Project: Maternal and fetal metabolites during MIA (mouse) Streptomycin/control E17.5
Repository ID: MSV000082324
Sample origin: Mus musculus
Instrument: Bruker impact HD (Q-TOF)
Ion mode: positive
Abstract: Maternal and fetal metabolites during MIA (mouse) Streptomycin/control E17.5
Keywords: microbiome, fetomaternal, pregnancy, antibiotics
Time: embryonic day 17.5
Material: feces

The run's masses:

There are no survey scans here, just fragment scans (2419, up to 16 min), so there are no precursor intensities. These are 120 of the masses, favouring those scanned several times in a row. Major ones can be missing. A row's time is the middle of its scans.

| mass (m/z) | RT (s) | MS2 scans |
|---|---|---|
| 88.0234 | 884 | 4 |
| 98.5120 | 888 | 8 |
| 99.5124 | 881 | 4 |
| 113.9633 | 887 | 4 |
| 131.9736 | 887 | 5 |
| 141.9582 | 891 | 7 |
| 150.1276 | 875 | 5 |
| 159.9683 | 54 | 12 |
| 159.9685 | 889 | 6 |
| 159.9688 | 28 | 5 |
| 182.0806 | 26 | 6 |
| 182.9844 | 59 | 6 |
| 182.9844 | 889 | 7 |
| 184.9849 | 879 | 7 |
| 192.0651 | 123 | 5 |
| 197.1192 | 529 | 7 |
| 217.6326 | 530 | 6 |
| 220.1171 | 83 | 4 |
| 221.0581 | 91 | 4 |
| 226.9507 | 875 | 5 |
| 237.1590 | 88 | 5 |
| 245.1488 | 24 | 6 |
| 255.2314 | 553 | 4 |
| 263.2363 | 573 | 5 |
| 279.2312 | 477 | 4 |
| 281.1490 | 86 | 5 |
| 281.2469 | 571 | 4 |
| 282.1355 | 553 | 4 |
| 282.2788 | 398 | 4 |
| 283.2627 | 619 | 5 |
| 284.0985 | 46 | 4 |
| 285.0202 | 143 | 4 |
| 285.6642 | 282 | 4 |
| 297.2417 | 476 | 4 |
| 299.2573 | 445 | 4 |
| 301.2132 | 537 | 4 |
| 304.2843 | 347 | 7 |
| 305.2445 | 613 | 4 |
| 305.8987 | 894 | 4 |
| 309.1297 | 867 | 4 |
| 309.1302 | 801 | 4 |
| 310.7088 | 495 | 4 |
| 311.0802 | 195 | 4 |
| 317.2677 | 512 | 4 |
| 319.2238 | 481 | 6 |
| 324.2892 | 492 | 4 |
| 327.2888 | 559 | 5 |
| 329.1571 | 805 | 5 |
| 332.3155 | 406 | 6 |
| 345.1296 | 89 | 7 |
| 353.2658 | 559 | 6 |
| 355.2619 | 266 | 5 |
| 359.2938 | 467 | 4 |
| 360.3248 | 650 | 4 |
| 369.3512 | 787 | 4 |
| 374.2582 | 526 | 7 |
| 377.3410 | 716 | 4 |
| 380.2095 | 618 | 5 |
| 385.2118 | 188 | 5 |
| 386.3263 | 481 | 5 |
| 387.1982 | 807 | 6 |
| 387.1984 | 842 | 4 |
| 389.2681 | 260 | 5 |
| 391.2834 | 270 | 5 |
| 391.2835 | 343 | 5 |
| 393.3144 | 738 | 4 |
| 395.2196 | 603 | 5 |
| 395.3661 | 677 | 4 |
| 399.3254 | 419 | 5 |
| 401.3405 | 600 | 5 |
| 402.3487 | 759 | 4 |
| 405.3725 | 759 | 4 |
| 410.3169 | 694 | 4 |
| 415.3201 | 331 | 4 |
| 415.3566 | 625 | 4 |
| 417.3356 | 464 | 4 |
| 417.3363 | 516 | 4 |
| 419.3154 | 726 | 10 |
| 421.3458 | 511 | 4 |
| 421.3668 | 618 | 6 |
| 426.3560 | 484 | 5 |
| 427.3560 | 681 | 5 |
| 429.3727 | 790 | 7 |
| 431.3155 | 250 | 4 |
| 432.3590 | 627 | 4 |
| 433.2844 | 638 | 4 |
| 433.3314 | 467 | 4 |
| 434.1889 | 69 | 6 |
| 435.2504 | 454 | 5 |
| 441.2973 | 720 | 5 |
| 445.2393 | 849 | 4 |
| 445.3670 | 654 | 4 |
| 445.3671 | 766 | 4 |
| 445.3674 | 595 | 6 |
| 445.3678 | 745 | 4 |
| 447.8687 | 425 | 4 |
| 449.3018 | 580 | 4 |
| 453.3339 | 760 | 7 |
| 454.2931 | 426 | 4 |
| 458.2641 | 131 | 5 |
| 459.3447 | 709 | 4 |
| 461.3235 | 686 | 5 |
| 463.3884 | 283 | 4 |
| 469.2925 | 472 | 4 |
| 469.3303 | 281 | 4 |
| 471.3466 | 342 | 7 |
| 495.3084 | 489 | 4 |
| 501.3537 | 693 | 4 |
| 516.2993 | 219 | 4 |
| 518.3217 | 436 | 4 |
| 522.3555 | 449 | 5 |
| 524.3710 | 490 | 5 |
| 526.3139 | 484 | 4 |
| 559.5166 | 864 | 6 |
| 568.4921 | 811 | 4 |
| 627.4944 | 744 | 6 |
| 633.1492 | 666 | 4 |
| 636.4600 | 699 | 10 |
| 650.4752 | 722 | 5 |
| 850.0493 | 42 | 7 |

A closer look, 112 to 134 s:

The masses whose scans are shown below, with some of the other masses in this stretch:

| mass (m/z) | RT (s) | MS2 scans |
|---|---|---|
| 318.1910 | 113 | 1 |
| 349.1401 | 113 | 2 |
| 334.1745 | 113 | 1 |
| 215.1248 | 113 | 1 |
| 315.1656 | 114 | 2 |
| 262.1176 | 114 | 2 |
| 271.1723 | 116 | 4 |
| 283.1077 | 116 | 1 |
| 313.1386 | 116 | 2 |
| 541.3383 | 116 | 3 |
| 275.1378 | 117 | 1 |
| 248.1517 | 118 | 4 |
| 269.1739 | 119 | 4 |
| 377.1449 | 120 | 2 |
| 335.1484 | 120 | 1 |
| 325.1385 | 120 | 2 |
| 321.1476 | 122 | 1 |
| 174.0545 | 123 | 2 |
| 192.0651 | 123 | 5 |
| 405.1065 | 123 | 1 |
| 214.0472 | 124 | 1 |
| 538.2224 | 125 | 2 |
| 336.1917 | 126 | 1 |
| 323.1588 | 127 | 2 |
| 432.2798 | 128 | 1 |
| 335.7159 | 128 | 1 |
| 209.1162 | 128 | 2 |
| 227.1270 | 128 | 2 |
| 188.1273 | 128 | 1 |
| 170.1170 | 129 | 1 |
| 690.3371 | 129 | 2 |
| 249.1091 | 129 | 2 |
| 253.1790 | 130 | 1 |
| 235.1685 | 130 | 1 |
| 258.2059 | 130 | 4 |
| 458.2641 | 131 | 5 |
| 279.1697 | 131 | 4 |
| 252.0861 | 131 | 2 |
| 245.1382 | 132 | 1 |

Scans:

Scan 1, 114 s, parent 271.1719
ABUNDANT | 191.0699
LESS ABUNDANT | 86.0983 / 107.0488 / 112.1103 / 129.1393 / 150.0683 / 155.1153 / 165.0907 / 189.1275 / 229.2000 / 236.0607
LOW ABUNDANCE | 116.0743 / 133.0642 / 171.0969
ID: Formula: undetermined. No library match.

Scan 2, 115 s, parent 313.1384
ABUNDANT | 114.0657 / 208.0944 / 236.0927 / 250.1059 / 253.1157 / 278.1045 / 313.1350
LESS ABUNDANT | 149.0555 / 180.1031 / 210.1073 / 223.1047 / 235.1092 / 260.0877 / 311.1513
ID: Low-mass fragments fit 114.0657 C4H8N3O+. Formula: undetermined. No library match.

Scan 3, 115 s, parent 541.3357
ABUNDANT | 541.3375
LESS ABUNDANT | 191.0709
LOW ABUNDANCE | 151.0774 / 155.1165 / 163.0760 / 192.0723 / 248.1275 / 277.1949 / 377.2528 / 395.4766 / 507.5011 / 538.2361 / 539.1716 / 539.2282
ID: Ion formula C30H45N4O5+; adduct and structure open. This scan alone may not settle the call.

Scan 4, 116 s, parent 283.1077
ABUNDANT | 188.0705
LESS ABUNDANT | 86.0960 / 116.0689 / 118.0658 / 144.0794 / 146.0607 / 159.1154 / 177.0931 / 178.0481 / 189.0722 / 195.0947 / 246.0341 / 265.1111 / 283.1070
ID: C16H15N2O3+; most likely C16H14N2O3 as [M+H]+. No structure assigned.

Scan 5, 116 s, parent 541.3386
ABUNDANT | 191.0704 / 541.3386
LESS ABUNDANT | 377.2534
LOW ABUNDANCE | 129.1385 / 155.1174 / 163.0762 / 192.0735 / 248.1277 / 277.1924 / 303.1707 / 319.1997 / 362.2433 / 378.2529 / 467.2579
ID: C30H45N4O5+; most likely C30H44N4O5 as [M+H]+. No structure assigned.
Peaks:
  129.1385 C7H17N2+
  155.1174 C8H15N2O+
  191.0704 C11H11O3+
  248.1277 C14H18NO3+
  319.1997 C18H27N2O3+
  362.2433 C20H32N3O3+
  377.2534 C20H33N4O3+
  378.2529 C24H32N3O+
  541.3386 C30H45N4O5+ precursor

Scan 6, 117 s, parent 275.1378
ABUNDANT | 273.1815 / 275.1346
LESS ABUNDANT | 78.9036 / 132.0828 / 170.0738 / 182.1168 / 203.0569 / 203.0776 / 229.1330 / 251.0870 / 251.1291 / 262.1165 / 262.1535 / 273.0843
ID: Mass differences fit CH2O2 to 229.1330. Formula: undetermined. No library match.

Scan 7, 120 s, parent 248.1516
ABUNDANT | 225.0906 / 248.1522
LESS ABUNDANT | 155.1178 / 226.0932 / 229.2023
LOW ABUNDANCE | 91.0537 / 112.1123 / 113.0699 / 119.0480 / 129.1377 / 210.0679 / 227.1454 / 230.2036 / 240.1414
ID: Low-mass fragments fit 155.1178 C8H15N2O+, 129.1377 C7H17N2+, 112.1123 C7H14N+. Formula: undetermined. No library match.

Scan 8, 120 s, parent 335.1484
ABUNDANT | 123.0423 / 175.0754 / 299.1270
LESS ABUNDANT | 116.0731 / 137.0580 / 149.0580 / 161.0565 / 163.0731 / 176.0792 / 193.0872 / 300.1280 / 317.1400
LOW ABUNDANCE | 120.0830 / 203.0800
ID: Mass differences fit 2 H2O to 299.1270. Formula: undetermined. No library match.

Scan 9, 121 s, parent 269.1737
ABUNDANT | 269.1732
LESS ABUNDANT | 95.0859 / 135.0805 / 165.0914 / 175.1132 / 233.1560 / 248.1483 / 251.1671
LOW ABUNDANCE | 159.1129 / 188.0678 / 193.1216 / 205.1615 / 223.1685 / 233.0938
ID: Tentative composition C15H25O4+.

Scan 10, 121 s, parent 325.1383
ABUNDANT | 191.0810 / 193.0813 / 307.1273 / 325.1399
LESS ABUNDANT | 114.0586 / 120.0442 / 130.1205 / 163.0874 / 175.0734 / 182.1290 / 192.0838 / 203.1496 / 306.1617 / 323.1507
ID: Ion formula C15H21N2O6+; adduct and structure open. This scan alone may not settle the call.

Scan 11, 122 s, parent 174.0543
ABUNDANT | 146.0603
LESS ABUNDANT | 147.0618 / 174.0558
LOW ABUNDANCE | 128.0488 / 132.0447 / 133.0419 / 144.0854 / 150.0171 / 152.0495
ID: Ion formula C10H8NO2+; adduct and structure open.
Peaks:
  128.0488 C9H6N+
  132.0447 C8H6NO+
  146.0603 C9H8NO+
  174.0558 C10H8NO2+ precursor
Candidates, with the chance of each:
  (2-oxo-2,3-dihydro-1H-indol-3-yl)acetic acid, O=C(O)CC1C(O)=Nc2ccccc21 as [M+H-H2O]+ (26%)
  N-Phenylmaleimide, O=C1C=CC(=O)N1c1ccccc1 as [M+H]+ (4%)
  something else (70%)

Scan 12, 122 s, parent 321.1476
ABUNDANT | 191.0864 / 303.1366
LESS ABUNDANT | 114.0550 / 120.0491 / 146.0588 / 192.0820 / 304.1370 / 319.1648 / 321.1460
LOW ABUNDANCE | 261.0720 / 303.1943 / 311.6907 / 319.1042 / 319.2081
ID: Tentative composition C13H25N2O5S+. This scan alone may not settle the call.

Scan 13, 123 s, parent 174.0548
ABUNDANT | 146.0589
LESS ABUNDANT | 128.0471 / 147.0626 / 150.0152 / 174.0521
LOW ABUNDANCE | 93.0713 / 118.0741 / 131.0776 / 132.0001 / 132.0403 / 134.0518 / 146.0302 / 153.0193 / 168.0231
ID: C10H8NO2+; most likely C10H7NO2 as [M+H]+. No structure assigned. This scan alone may not settle the call.
Peaks:
  146.0589 C9H8NO+
Candidates for C10H7NO2 [M+H]+, with the chance of each:
  2-quinolinecarboxylic acid, O=C(O)c1ccc2ccccc2n1 (42%)
  something else (58%)

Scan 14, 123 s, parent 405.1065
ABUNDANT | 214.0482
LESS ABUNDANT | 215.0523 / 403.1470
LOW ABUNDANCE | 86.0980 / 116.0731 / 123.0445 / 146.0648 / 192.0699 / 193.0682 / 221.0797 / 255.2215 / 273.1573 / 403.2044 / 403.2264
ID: Tentative composition C20H18N2NaO6+. Another ion of the same compound would help confirm this.

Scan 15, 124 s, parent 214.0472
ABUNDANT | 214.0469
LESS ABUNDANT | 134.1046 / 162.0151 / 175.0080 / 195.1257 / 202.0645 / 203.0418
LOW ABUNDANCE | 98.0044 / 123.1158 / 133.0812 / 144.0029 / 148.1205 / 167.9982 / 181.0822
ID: Ion formula C10H9NNaO3+; adduct and structure open. Another ion of the same compound would help confirm this.

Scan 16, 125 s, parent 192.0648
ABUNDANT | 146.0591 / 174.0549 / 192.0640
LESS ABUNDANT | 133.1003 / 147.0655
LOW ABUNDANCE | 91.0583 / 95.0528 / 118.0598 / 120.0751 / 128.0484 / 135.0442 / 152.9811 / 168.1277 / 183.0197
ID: [M+H]+ of C10H9NO3, probably (2-oxo-2,3-dihydro-1H-indol-3-yl)acetic acid, O=C(O)CC1C(O)=Nc2ccccc21. Likely class: Indoles and derivatives. This scan alone may not settle the call.
Peaks:
  128.0484 C9H6N+
  135.0442 C8H7O2+
  146.0591 C9H8NO+
  174.0549 C10H8NO2+
  192.0640 C10H10NO3+ precursor
Candidates for C10H9NO3 [M+H]+, with the chance of each:
  (2-oxo-2,3-dihydro-1H-indol-3-yl)acetic acid, O=C(O)CC1C(O)=Nc2ccccc21 (73%)
  4-hydroxy-1,2-dihydroquinoline-2-carboxylic acid, O=C(O)C1C=C(O)c2ccccc2N1 (3%)
  something else (24%)

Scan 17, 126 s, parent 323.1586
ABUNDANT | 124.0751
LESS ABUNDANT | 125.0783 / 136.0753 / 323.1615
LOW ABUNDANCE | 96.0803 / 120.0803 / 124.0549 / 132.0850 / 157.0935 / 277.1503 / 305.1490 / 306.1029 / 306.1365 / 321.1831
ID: Low-mass fragments fit 136.0753 C8H10NO+, 124.0751 C7H10NO+, 120.0803 C8H10N+, 96.0803 C6H10N+. Ranked ion formulas (unconfirmed): C16H23N2O5+, score 0.24. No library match.

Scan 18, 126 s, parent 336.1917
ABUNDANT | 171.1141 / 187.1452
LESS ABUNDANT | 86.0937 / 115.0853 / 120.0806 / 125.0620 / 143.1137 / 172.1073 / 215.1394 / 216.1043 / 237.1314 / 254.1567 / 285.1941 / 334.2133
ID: Low-mass fragments fit 172.1073 C7H14N3O2+, 120.0806 C8H10N+. Possible markers: 120.0806 (phenylalanine immonium). Formula: undetermined. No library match.

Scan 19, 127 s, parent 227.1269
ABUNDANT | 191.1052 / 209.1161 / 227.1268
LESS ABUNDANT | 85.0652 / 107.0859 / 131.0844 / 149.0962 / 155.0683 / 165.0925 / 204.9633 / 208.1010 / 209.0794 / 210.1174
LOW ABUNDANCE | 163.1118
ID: [M+H]+ of C12H18O4; a weak lead is 12-hydroxyjasmonic acid, O=C(O)CC1CCC(=O)C1CC=CCCO or something close to it.
Peaks:
  85.0652 C5H9O+
  107.0859 C8H11+
  131.0844 C10H11+
  149.0962 C10H13O+
  163.1118 C11H15O+
  191.1052 C12H15O2+
  209.1161 C12H17O3+
  227.1268 C12H19O4+ precursor
Candidates for C12H18O4 [M+H]+, with the chance of each:
  12-hydroxyjasmonic acid, O=C(O)CC1CCC(=O)C1CC=CCCO (44%)
  4'-hydroxyjasmonic acid, CC(O)C=CCC1C(=O)CCC1CC(=O)O (3%)
  something else (53%)

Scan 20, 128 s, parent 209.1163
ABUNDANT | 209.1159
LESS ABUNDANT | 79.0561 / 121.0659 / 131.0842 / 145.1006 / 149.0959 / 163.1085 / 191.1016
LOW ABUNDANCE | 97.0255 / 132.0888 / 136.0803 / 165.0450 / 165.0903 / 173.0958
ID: Ion formula C12H17O3+; adduct and structure open.

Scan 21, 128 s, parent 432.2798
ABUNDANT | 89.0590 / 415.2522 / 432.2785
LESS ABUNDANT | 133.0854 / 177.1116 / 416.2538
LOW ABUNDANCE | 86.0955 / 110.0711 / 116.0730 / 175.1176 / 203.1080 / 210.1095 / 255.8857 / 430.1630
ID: [M+NH4]+ of C18H38O10, probably Nonaethylene glycol, OCCOCCOCCOCCOCCOCCOCCOCCOCCO. Likely class: Organooxygen compounds. This scan alone may not settle the call.
Peaks:
  89.0590 C4H9O2+
  133.0854 C6H13O3+
  177.1116 C8H17O4+
  415.2522 C18H39O10+
  432.2785 C18H42NO10+ precursor
Candidates for C18H38O10 [M+NH4]+, with the chance of each:
  Nonaethylene glycol, OCCOCCOCCOCCOCCOCCOCCOCCOCCO (81%)
  something else (19%)

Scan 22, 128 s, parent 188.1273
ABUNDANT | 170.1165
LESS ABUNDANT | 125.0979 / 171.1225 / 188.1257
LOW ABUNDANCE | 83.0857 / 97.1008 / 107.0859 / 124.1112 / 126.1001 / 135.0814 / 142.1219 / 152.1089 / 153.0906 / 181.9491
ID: C9H18NO3+; most likely C9H17NO3 as [M+H]+. No structure assigned. Likely class: Fatty Acyls.
Peaks:
  97.1008 C7H13+
  107.0859 C8H11+
  124.1112 C8H14N+
  142.1219 C8H16NO+
  153.0906 C9H13O2+
  170.1165 C9H16NO2+
  188.1257 C9H18NO3+ precursor
Candidates for C9H17NO3 [M+H]+, with the chance of each:
  9-amino-9-oxononanoic acid, NC(=O)CCCCCCCC(=O)O (31%)
  8-amino-7-oxononanoic acid, CC(N)C(=O)CCCCCC(=O)O (7%)
  8-amino-2-methyl-8-oxooctanoic acid, CC(CCCCCC(N)=O)C(=O)O (5%)
  something else (57%)

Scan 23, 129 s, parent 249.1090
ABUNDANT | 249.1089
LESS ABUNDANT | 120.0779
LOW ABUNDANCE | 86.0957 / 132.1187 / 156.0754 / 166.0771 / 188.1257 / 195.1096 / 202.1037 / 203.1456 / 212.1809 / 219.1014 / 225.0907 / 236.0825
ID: Comes out with scan 19, and together they fit one molecule, C12H18O4, as [M+H]+ there and [M+Na]+ here. From this scan alone: Low-mass fragments fit 86.0957 C5H12N+. Possible markers: 86.0957 (leucine or isoleucine immonium). Formula: undetermined. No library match.

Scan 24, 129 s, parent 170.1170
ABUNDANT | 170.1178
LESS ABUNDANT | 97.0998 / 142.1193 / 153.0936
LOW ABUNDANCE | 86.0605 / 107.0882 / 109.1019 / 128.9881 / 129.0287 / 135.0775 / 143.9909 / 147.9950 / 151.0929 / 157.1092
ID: Tentative composition C9H16NO2+.

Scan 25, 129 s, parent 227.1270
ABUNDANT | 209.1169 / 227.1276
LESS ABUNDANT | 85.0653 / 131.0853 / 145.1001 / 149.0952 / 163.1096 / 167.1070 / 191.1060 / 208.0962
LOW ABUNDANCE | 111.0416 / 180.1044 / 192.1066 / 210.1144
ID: [M+H]+ of C12H18O4; a weak lead is 12-hydroxyjasmonic acid, O=C(O)CC1CCC(=O)C1CC=CCCO or something close to it.
Peaks:
  85.0653 C5H9O+
  131.0853 C10H11+
  145.1001 C11H13+
  149.0952 C10H13O+
  167.1070 C10H15O2+
  191.1060 C12H15O2+
  209.1169 C12H17O3+
  227.1276 C12H19O4+ precursor
Candidates for C12H18O4 [M+H]+, with the chance of each:
  12-hydroxyjasmonic acid, O=C(O)CC1CCC(=O)C1CC=CCCO (45%)
  4'-hydroxyjasmonic acid, CC(O)C=CCC1C(=O)CCC1CC(=O)O (3%)
  something else (52%)

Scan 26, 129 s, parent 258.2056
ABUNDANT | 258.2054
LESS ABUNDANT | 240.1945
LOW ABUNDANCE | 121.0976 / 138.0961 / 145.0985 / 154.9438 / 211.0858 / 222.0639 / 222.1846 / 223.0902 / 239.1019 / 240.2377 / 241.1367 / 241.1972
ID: Tentative composition C14H28NO3+. This scan alone may not settle the call.
Peaks:
  222.1846 C14H24NO+
  240.1945 C14H26NO2+
  258.2054 C14H28NO3+ precursor

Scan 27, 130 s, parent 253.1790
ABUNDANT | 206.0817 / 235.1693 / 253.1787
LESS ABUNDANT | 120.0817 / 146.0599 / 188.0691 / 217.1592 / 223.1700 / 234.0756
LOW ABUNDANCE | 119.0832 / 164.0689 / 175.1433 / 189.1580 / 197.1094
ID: Mass differences fit H2O to 235.1693. Formula: undetermined. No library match.

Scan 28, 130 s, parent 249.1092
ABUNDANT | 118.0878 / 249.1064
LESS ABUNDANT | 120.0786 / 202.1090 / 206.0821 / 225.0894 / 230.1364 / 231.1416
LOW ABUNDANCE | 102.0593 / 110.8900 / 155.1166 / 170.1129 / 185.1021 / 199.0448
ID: Comes out with scan 19, and together they fit one molecule, C12H18O4, as [M+H]+ there and [M+Na]+ here. Going by this scan only: Formula: undetermined. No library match.

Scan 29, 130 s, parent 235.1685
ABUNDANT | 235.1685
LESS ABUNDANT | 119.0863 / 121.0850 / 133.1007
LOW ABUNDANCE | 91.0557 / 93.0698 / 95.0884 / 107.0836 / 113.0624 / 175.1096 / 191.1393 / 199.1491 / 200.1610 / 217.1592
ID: Low-mass fragments fit 133.1007 C10H13+, 93.0698 C7H9+. Formula: undetermined. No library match.

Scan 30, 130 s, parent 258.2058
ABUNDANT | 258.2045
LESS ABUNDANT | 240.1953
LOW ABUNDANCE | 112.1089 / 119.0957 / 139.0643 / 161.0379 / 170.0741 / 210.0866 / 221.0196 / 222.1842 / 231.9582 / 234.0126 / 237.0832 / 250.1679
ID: C14H28NO3+; most likely C14H27NO3 as [M+H]+. No structure assigned.
Peaks:
  222.1842 C14H24NO+
  240.1953 C14H26NO2+
  258.2045 C14H28NO3+ precursor

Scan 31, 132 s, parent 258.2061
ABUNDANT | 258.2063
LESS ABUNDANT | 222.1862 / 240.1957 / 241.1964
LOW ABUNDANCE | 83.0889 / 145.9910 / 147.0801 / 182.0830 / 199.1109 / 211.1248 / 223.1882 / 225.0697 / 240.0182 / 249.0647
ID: C14H28NO3+; most likely C14H27NO3 as [M+H]+. No structure assigned.
Peaks:
  240.1957 C14H26NO2+
  258.2063 C14H28NO3+ precursor

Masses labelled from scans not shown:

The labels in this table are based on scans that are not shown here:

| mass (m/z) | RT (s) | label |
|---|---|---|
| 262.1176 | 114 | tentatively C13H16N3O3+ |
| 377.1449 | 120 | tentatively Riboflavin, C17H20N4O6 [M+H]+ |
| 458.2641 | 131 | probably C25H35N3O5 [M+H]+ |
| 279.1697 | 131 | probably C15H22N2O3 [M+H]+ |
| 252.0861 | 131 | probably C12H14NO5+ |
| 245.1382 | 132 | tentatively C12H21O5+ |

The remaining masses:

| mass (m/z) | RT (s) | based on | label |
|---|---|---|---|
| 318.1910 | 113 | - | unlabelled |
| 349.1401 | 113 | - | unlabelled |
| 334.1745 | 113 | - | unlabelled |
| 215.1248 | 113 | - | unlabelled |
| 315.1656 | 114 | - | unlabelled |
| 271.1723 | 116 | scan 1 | unlabelled |
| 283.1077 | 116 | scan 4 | probably C16H14N2O3 [M+H]+ |
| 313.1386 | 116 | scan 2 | unlabelled |
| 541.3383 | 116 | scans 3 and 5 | probably C30H44N4O5 [M+H]+ |
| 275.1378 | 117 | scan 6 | unlabelled |
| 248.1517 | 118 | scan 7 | unlabelled |
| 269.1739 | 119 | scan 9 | tentatively C15H25O4+ |
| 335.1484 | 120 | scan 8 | unlabelled |
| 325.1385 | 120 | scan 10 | probably C15H21N2O6+ |
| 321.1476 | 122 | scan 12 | tentatively C13H25N2O5S+ |
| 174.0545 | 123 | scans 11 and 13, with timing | probably [M+H-H2O]+ of the molecule that gives 192.0651 (likely (2-oxo-2,3-dihydro-1H-indol-3-yl)acetic acid) |
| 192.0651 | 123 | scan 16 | likely (2-oxo-2,3-dihydro-1H-indol-3-yl)acetic acid, C10H9NO3 [M+H]+ |
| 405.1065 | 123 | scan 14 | tentatively C20H18N2NaO6+ |
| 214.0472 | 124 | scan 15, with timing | probably [M+Na]+ of the molecule that gives 192.0651 (likely (2-oxo-2,3-dihydro-1H-indol-3-yl)acetic acid) |
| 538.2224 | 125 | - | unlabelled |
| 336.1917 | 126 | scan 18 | unlabelled |
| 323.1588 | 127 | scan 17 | unlabelled |
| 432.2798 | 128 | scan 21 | likely Nonaethylene glycol, C18H38O10 [M+NH4]+, usually a lab contaminant |
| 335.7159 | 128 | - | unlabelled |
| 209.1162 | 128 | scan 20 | probably C12H17O3+ |
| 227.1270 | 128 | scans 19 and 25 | tentatively 12-hydroxyjasmonic acid or an isomer, C12H18O4 [M+H]+ |
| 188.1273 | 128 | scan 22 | probably C9H17NO3 [M+H]+ |
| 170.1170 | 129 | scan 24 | tentatively C9H16NO2+ |
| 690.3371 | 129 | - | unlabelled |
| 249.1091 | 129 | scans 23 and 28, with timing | probably [M+Na]+ of the molecule that gives 227.1270 (tentatively 12-hydroxyjasmonic acid or an isomer) |
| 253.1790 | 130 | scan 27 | unlabelled |
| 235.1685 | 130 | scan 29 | unlabelled |
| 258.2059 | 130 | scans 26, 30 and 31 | probably C14H27NO3 [M+H]+ |

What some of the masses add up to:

- At 123 s, 3 masses probably come from one molecule, likely (2-oxo-2,3-dihydro-1H-indol-3-yl)acetic acid (C10H9NO3): 192.0651 [M+H]+, 214.0472 [M+Na]+ and 174.0545 [M+H-H2O]+.
- At 128 s, 2 masses probably come from one molecule, tentatively 12-hydroxyjasmonic acid or an isomer (C12H18O4): 227.1270 [M+H]+ and 249.1091 [M+Na]+.